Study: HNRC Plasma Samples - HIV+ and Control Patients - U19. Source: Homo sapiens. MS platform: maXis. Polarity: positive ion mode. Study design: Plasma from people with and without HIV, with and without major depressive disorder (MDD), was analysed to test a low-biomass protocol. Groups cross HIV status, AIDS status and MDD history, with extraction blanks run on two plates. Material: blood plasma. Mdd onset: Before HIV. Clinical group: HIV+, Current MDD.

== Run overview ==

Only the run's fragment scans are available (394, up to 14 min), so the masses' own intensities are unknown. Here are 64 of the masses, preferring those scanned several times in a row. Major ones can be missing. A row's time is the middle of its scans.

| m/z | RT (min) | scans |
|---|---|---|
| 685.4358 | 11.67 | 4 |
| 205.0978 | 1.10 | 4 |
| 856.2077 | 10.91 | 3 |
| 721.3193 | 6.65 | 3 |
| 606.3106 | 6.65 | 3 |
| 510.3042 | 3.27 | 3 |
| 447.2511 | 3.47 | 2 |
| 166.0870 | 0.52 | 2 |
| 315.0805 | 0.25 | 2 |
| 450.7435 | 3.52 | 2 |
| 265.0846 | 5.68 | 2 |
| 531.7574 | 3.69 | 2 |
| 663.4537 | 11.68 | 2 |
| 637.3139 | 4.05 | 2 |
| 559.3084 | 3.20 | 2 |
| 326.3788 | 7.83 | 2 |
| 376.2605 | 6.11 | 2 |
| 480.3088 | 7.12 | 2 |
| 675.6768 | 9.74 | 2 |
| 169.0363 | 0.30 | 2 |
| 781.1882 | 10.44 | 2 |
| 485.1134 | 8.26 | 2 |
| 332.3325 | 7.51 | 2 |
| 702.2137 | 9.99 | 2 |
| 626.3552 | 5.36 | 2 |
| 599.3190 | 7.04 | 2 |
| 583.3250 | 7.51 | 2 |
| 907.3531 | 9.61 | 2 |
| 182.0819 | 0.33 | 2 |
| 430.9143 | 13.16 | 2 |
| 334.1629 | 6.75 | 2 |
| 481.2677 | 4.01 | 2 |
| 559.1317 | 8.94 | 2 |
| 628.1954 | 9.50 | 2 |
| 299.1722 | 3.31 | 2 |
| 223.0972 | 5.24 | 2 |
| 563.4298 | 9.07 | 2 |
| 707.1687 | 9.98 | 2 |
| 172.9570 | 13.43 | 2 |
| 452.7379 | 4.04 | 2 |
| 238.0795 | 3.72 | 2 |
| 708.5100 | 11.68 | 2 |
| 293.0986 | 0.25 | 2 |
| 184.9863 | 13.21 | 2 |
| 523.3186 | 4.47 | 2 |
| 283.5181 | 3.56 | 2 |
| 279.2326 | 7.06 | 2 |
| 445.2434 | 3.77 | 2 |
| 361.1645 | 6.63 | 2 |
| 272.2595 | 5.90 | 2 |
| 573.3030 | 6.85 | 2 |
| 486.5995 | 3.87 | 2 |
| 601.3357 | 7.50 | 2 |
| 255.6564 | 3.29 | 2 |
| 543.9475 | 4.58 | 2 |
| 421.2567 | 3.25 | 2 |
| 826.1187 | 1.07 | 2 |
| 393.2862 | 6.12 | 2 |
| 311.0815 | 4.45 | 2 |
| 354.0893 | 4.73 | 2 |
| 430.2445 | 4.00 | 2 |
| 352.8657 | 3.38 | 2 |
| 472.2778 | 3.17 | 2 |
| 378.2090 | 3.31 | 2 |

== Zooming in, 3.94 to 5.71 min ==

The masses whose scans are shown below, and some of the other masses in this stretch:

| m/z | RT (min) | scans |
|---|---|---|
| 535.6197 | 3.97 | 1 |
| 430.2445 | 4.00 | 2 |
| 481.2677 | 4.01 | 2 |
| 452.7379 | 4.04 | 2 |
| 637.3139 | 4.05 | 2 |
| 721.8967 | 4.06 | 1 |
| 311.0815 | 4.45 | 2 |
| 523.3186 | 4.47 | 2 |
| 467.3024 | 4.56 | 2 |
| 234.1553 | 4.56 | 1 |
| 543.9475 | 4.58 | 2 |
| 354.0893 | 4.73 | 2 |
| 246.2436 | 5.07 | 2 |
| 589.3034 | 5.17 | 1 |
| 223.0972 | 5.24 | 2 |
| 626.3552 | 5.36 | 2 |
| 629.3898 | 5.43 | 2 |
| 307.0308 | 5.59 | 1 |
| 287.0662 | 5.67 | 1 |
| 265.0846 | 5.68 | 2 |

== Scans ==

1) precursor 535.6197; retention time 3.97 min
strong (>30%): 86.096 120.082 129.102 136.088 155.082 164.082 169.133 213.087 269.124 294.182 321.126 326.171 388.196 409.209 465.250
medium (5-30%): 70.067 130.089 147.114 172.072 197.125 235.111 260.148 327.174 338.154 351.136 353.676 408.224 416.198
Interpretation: By mass alone: 120.082 C8H10N+, 86.096 C5H12N+.

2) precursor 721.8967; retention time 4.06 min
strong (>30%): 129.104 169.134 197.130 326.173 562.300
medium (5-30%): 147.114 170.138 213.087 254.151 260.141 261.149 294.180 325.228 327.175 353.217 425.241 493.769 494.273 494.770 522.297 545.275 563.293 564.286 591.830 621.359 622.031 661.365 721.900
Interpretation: By mass alone: 129.104 C6H13N2O+.

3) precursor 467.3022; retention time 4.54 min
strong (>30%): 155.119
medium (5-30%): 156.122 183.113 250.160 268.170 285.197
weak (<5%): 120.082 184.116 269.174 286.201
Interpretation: Peaks explained: 285.197 C18H25N2O+, 268.170 C18H22NO+, 183.113 C9H15N2O2+, 155.119 C8H15N2O+. [M+H]+ of C27H38N4O3; best candidate, uncertain: CC(C)C(C(=O)NC(Cc1ccccc1)CC(O)C(N)Cc1ccccc1)N1CCCNC1=O. Confidence 0.56. Class: Carboxylic acids and derivatives.
Possible structures for C27H38N4O3 [M+H]+ (probability): CC(C)C(C(=O)NC(Cc1ccccc1)CC(O)C(N)Cc1ccccc1)N1CCCNC1=O, p=0.56 | something else, p=0.44

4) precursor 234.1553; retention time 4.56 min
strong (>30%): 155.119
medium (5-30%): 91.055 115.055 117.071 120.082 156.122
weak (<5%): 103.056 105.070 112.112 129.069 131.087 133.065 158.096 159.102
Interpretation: No annotation.

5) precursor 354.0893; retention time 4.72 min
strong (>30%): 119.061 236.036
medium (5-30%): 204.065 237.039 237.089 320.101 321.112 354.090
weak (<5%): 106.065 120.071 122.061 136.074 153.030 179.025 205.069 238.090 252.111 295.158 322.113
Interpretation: Fragment formulas: 320.101 C16H13F3N3O+, 205.069 C12H13OS+. Likely Cc1c(OCC(F)(F)F)ccnc1CSc1nc2ccccc2[nH]1 (C16H14F3N3OS, [M+H]+). Confidence 0.81. Class: Benzimidazoles.
Possible structures for C16H14F3N3OS [M+H]+ (probability): Cc1c(OCC(F)(F)F)ccnc1CSc1nc2ccccc2[nH]1, p=0.81 | something else, p=0.19

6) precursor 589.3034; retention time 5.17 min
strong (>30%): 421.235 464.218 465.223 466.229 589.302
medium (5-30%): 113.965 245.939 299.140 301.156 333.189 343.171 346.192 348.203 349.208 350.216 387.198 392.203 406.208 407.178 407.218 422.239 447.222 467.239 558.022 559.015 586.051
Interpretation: Fragments: 467.239 C30H31N2O3+, 465.223 C30H29N2O3+, 464.218 C26H30N3O5+, 421.235 C22H33N2O6+, 392.203 C28H26NO+, 346.192 C22H24N3O+. Ion C33H41N4O6+, likely [M+H]+ of C33H40N4O6; structure open. Confidence 0.85. Class: Tetrapyrroles and derivatives.
Possible structures for C33H40N4O6 [M+H]+ (probability): CC=C1C(=CC2=NC(=Cc3[nH]c(CC4NC(=O)C(CC)=C4C)c(C)c3CCC(=O)O)C(CCC(=O)O)=C2C)NC(=O)C1C (in silico), p=0.13 | something else, p=0.87

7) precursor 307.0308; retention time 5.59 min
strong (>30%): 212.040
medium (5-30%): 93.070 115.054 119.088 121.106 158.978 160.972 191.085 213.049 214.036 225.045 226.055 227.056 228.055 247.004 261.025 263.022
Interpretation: Mass differences fit CH2O2 to 261.025. Assigned product ions: 261.025 C15H11Cl2+, 213.049 C14H10Cl+, 158.978 C7H5Cl2+, 115.054 C9H7+, 93.070 C7H9+. Ion C16H13Cl2O2+, likely [M+H]+ of C16H12Cl2O2; structure open. Confidence 0.87.

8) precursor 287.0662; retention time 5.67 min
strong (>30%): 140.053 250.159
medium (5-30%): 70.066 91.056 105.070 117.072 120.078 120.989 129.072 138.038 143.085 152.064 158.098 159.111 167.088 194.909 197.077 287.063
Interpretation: By mass alone: 91.056 C7H7+, 70.066 C4H8N+.

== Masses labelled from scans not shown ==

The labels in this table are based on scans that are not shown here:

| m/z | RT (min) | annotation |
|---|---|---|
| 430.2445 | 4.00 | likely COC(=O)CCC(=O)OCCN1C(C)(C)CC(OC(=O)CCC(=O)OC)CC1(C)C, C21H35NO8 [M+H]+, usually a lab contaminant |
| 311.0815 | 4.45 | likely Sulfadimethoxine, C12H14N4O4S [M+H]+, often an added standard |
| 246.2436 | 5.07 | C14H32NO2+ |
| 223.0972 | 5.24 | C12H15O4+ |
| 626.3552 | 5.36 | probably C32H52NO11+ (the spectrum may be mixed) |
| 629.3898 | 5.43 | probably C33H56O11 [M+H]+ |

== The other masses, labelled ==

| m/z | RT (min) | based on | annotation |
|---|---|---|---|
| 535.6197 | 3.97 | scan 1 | unknown |
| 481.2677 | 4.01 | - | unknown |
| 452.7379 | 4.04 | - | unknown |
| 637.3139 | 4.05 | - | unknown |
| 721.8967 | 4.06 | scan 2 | unknown |
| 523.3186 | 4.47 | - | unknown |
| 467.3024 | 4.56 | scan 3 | tentatively CC(C)C(C(=O)NC(Cc1ccccc1)CC(O)C(N)Cc1ccccc1)N1CCCNC1=O, C27H38N4O3 [M+H]+ |
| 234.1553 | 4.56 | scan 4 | unknown |
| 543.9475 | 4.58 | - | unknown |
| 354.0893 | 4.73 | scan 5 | likely Cc1c(OCC(F)(F)F)ccnc1CSc1nc2ccccc2[nH]1, C16H14F3N3OS [M+H]+ |
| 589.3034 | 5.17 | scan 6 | probably C33H40N4O6 [M+H]+ |
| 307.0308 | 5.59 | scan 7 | probably C16H12Cl2O2 [M+H]+ |
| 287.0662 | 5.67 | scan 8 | unknown |
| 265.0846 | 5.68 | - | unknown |